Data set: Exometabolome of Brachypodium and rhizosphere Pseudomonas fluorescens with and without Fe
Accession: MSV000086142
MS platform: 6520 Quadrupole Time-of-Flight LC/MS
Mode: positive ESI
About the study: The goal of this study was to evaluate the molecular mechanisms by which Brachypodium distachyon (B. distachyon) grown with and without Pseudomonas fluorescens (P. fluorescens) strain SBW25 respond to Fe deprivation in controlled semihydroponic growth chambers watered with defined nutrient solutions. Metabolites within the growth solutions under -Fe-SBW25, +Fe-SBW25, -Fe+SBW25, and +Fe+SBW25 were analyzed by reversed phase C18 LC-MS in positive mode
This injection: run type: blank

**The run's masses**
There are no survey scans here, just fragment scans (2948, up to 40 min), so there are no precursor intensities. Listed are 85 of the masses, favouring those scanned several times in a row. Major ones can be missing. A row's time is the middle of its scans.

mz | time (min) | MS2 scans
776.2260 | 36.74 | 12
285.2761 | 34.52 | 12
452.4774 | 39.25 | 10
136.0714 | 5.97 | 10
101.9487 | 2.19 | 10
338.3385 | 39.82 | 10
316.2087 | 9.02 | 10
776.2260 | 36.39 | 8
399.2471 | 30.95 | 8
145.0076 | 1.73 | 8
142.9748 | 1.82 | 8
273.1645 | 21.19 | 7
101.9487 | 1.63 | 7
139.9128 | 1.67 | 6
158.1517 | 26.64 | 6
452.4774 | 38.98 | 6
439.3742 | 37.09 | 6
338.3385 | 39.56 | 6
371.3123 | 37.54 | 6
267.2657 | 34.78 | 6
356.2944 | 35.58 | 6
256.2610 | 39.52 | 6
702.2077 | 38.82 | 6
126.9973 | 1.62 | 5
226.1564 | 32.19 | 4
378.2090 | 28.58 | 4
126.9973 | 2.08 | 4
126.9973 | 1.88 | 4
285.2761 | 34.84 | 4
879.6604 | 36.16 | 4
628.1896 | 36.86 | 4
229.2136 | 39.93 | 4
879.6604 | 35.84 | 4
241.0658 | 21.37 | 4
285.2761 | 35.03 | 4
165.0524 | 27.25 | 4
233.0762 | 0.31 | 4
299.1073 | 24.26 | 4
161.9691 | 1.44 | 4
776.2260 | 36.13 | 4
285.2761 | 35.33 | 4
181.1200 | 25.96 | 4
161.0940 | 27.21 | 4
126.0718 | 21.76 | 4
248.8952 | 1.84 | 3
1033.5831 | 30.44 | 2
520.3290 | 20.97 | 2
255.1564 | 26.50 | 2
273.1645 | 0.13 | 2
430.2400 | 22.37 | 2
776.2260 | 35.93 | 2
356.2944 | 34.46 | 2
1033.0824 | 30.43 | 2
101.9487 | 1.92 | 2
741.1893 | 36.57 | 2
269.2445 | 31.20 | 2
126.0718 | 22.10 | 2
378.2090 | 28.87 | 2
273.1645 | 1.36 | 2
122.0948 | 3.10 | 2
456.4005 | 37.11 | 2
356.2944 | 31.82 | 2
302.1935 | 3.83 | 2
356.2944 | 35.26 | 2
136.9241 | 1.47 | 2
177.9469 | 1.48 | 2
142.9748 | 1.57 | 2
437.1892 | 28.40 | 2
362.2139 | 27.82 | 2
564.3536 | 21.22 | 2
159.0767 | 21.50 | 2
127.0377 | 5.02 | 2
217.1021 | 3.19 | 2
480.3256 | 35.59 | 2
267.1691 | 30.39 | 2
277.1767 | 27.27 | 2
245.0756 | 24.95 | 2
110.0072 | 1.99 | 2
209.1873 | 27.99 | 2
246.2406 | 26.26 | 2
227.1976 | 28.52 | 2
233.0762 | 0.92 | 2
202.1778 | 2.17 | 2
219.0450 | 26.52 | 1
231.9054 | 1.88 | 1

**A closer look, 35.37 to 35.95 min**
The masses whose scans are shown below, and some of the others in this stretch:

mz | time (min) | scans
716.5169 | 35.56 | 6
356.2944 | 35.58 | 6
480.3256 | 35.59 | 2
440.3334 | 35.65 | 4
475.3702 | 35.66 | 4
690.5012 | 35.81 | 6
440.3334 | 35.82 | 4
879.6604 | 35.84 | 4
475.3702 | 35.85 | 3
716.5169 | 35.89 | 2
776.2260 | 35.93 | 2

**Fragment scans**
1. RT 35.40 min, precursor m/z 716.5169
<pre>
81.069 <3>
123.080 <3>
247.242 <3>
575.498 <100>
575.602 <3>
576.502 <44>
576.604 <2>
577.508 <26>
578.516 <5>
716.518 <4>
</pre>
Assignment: [M+H]+ of PE 34:2, C39H74NO8P (rule-based lipid annotation).
Fragment ions:
- 575.498 C37H67O4+
- 716.518 precursor

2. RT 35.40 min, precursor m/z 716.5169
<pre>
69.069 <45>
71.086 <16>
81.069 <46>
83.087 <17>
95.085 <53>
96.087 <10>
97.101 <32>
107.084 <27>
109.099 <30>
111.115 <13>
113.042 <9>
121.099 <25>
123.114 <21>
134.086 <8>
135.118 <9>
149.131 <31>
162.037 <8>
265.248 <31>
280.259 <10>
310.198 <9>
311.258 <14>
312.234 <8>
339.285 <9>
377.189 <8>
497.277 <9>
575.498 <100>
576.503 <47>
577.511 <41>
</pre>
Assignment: Level 3: PE 34:2 | C39H74NO8P | [M+H]+.
Fragment ions:
- 69.069 C5H9+
- 71.086 C5H11+
- 81.069 C6H9+
- 95.085 C7H11+
- 107.084 C8H11+
- 149.131 C11H17+
- 280.259 C18H34NO+
- 310.198 C17H28NO4+
- 339.285 C21H39O3+
- 575.498 C37H67O4+
- 577.511 C37H69O4+

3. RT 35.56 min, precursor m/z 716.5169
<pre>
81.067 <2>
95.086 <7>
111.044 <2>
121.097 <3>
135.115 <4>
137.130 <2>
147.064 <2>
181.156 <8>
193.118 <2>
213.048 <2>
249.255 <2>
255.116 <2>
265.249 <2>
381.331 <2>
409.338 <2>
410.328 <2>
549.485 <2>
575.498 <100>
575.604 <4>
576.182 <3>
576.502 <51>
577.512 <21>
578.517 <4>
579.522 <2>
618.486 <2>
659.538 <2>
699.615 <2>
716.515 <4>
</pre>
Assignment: Lipid: PE 34:2 (C39H74NO8P, [M+H]+). Only the total of carbons and double bonds is known.
Fragment ions:
- 95.086 C7H11+
- 135.115 C10H15+
- 575.498 C37H67O4+
- 577.512 C37H69O4+
- 716.515 precursor

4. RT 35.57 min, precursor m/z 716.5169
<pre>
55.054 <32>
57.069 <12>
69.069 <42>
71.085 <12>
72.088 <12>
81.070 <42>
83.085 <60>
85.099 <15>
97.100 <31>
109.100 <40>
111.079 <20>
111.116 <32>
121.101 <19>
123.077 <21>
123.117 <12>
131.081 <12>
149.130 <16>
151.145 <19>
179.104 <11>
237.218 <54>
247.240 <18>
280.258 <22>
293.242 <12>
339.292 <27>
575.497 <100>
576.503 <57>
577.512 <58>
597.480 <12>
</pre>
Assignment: Fragments are those of a phosphatidylethanolamine. Mass fits PE 34:2, C39H74NO8P, as [M+H]+. Sum composition; the individual chains are not resolved.
Fragment ions:
- 55.054 C4H7+
- 57.069 C4H9+
- 69.069 C5H9+
- 71.085 C5H11+
- 81.070 C6H9+
- 83.085 C6H11+
- 97.100 C7H13+
- 109.100 C8H13+
- 111.079 C7H11O+
- 111.116 C8H15+
- 121.101 C9H13+
- 149.130 C11H17+
- 179.104 C11H15O2+
- 237.218 C16H29O+
- 247.240 C18H31+
- 575.497 C37H67O4+
- 576.503 C33H71NO4P+
- 577.512 C37H69O4+
- 597.480 C32H70O7P+

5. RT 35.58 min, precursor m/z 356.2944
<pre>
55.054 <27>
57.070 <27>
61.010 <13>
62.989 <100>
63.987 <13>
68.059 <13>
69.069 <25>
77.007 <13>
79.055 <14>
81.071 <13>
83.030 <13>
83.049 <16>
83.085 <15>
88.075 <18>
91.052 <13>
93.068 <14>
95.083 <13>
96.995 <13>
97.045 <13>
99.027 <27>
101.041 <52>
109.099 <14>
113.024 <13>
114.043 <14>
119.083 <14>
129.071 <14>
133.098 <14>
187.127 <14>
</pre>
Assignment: Fragments with one fitting formula: 88.075 C4H10NO+, 83.085 C6H11+, 83.049 C5H7O+, 69.069 C5H9+, 57.070 C4H9+, 55.054 C4H7+. Tentative formulas, best first: C21H42NOS+, score 0.47.

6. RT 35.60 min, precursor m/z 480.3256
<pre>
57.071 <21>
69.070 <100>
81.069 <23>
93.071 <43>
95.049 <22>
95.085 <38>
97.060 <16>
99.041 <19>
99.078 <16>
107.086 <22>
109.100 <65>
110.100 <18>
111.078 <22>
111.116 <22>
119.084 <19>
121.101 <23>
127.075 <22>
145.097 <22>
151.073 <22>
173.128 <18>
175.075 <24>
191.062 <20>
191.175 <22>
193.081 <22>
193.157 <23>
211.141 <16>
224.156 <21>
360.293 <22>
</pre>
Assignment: Fragments with one fitting formula: 121.101 C9H13+, 111.116 C8H15+, 109.100 C8H13+, 95.085 C7H11+, 95.049 C6H7O+, 81.069 C6H9+, 69.070 C5H9+.

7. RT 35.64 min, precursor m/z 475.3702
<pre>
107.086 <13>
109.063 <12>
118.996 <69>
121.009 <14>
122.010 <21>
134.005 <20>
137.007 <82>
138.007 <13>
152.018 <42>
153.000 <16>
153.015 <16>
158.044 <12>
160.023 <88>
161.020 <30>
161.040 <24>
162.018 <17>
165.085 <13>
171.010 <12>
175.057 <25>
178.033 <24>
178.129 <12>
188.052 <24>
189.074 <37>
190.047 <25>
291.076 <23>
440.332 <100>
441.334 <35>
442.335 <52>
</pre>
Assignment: Precursor loses H2O + NH3 to 440.332.

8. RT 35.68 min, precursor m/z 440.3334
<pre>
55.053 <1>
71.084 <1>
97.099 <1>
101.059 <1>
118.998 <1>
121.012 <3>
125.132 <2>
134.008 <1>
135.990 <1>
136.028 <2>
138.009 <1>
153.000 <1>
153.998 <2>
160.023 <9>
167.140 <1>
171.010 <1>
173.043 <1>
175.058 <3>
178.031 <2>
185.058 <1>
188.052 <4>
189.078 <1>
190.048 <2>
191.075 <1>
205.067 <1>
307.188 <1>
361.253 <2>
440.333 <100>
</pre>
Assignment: Fragments with one fitting formula: 125.132 C9H17+, 71.084 C5H11+, 55.053 C4H7+.

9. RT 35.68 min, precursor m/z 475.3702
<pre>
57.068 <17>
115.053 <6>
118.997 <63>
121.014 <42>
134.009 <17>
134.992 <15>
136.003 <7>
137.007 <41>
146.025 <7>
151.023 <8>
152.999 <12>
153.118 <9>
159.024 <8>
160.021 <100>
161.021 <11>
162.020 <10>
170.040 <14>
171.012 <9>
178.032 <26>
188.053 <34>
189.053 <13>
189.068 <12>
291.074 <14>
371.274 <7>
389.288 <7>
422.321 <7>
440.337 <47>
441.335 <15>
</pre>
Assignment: Fragments with one fitting formula: 115.053 C9H7+, 57.068 C4H9+.

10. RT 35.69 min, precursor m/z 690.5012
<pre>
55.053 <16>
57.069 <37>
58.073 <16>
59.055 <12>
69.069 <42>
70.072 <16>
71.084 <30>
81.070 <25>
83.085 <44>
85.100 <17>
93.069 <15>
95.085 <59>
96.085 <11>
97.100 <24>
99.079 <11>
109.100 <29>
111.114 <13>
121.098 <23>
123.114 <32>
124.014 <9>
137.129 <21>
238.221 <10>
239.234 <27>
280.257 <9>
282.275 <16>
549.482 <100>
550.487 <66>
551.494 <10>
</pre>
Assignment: Lipid: PE 32:1 (C37H72NO8P, [M+H]+). Only the total of carbons and double bonds is known.
Fragment ions:
- 55.053 C4H7+
- 57.069 C4H9+
- 69.069 C5H9+
- 71.084 C5H11+
- 81.070 C6H9+
- 83.085 C6H11+
- 85.100 C6H13+
- 93.069 C7H9+
- 95.085 C7H11+
- 97.100 C7H13+
- 99.079 C6H11O+
- 109.100 C8H13+
- 124.014 C2H7NO3P+
- 239.234 C16H31O+
- 282.275 C18H36NO+
- 549.482 C35H65O4+

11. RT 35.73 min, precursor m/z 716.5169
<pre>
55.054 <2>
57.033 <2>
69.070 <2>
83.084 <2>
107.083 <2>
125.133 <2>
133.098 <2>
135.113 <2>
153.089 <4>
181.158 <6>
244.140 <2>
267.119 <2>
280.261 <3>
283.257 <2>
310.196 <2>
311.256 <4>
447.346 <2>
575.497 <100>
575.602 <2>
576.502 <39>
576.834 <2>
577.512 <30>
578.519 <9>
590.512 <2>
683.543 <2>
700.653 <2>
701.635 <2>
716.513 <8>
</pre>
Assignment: Lipid: PE 34:2 (C39H74NO8P, [M+H]+). Only the total of carbons and double bonds is known.
Fragment ions:
- 153.089 C9H13O2+
- 181.158 C12H21O+
- 311.256 C19H35O3+
- 575.497 C37H67O4+
- 577.512 C37H69O4+
- 716.513 precursor

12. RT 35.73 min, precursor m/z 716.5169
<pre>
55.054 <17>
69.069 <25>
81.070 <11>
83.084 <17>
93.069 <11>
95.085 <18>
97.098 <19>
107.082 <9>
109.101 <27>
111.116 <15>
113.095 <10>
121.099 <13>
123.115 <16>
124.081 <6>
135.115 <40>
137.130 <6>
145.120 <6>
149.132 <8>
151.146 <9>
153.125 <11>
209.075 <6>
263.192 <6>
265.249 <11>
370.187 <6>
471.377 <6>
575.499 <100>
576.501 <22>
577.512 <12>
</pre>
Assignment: Level 3: PE 34:2 | C39H74NO8P | [M+H]+. Sum composition; the individual chains are not resolved.
Fragment ions:
- 55.054 C4H7+
- 69.069 C5H9+
- 81.070 C6H9+
- 83.084 C6H11+
- 93.069 C7H9+
- 95.085 C7H11+
- 109.101 C8H13+
- 111.116 C8H15+
- 113.095 C7H13O+
- 123.115 C9H15+
- 135.115 C10H15+
- 149.132 C11H17+
- 265.249 C18H33O+
- 575.499 C37H67O4+
- 577.512 C37H69O4+

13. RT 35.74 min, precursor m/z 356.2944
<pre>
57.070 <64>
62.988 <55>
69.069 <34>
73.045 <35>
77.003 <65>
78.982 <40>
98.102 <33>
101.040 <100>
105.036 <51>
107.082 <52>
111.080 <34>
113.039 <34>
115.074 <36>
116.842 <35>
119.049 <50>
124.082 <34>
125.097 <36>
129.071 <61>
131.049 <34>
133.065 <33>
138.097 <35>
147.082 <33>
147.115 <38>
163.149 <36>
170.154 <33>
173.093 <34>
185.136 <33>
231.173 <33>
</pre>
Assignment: Fragments with one fitting formula: 170.154 C10H20NO+, 147.115 C11H15+, 111.080 C7H11O+, 69.069 C5H9+, 57.070 C4H9+.

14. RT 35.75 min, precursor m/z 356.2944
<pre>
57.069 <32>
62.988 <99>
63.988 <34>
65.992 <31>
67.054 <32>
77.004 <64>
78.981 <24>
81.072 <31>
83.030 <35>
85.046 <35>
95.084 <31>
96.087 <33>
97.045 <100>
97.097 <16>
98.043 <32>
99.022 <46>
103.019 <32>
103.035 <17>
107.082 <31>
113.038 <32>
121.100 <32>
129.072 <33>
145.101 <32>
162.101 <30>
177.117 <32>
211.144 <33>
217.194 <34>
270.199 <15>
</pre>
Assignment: Fragments with one fitting formula: 145.101 C11H13+, 121.100 C9H13+, 113.038 C9H5+, 67.054 C5H7+, 57.069 C4H9+.

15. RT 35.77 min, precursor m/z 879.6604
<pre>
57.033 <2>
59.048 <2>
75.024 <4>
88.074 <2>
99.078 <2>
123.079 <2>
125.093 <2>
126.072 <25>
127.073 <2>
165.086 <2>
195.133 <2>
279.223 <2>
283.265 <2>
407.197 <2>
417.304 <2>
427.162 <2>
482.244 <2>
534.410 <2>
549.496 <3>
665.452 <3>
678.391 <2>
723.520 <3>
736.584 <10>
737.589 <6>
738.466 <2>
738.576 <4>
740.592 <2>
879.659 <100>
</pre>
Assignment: Fragments with one fitting formula: 88.074 C4H10NO+, 59.048 C3H7O+, 57.033 C3H5O+.

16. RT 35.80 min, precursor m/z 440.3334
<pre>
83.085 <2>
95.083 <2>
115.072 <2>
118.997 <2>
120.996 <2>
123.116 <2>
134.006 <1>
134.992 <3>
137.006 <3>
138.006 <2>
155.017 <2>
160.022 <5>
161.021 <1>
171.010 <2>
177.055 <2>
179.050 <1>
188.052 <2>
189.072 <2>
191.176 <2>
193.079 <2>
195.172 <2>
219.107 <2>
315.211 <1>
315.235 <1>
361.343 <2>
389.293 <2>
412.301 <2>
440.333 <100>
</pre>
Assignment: Ion formula probably C25H46NO5+.

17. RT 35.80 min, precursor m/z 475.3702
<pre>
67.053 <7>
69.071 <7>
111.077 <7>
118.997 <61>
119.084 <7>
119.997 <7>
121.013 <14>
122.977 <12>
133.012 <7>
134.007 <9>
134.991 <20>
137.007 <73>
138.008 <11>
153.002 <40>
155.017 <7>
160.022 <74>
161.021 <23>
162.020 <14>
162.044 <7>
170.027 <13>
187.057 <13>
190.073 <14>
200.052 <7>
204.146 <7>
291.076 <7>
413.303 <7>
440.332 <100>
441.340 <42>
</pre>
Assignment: Precursor loses H2O + NH3 to 440.332. Fragments with one fitting formula: 67.053 C5H7+.

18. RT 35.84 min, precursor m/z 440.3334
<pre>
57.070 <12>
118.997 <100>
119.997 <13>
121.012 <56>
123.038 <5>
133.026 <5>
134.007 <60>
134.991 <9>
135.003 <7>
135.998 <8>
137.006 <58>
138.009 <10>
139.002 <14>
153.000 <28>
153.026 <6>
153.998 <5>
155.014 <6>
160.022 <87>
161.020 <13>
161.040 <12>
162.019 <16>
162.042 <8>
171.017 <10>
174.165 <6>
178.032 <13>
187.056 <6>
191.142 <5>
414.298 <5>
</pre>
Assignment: Fragments with one fitting formula: 57.070 C4H9+.

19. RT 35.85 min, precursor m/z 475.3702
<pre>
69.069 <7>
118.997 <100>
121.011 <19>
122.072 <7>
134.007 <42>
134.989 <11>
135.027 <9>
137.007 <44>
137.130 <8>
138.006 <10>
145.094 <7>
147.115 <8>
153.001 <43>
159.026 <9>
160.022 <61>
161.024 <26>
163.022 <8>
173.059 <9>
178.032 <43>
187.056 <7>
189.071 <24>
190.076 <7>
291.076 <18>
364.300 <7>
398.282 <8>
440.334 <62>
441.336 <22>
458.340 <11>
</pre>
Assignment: Precursor loses H2O + NH3 to 440.334. Fragments with one fitting formula: 147.115 C11H15+, 69.069 C5H9+.

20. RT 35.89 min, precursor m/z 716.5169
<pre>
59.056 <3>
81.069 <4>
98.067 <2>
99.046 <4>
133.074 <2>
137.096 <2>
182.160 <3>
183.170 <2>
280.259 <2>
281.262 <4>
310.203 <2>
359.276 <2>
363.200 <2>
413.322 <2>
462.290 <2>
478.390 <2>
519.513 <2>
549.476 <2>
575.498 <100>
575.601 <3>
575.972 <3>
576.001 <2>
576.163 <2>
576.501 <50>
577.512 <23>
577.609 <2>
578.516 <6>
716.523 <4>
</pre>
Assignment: PE 34:2, C39H74NO8P, [M+H]+; phosphatidylethanolamine by its class-specific fragments. Sum composition; the individual chains are not resolved.
Fragment ions:
- 81.069 C6H9+
- 575.498 C37H67O4+
- 577.512 C37H69O4+
- 716.523 precursor

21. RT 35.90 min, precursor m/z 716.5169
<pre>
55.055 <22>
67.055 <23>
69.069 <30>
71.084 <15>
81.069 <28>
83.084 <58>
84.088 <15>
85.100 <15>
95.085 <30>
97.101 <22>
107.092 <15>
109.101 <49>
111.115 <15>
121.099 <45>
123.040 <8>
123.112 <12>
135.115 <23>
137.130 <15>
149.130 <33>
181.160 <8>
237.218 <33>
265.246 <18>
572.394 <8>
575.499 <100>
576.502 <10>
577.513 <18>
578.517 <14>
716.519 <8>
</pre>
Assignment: phosphatidylethanolamine; PE 34:2; C39H74NO8P; [M+H]+.
Fragment ions:
- 55.055 C4H7+
- 69.069 C5H9+
- 71.084 C5H11+
- 81.069 C6H9+
- 83.084 C6H11+
- 85.100 C6H13+
- 95.085 C7H11+
- 97.101 C7H13+
- 109.101 C8H13+
- 149.130 C11H17+
- 575.499 C37H67O4+
- 577.513 C37H69O4+
- 716.519 precursor

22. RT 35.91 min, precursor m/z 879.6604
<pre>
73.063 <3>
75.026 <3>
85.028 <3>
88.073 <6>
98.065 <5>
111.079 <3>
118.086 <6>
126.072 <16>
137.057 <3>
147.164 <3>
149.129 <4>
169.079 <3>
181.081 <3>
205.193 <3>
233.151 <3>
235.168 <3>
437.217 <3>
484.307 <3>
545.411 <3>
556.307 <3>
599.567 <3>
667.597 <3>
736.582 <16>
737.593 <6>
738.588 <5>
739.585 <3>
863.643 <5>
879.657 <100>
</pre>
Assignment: Fragments with one fitting formula: 118.086 C5H12NO2+, 85.028 C4H5O2+.

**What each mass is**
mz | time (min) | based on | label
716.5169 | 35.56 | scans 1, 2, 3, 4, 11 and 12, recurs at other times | PE 34:2, C39H74NO8P [M+H]+ (perhaps background, or a peak's tail)
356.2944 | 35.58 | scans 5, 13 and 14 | unknown
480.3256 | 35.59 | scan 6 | unknown
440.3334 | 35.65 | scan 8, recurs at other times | unknown (perhaps background, or a peak's tail)
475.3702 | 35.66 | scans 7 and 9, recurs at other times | unknown (perhaps background, or a peak's tail)
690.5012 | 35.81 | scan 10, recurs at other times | PE 32:1, C37H72NO8P [M+H]+ (perhaps background, or a peak's tail)
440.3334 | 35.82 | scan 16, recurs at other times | tentatively C25H46NO5+ (perhaps background, or a peak's tail)
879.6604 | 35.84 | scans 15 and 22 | unknown
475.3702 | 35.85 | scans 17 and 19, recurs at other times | unknown (perhaps background, or a peak's tail)
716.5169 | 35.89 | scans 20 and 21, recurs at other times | PE 34:2, C39H74NO8P [M+H]+ (perhaps background, or a peak's tail)
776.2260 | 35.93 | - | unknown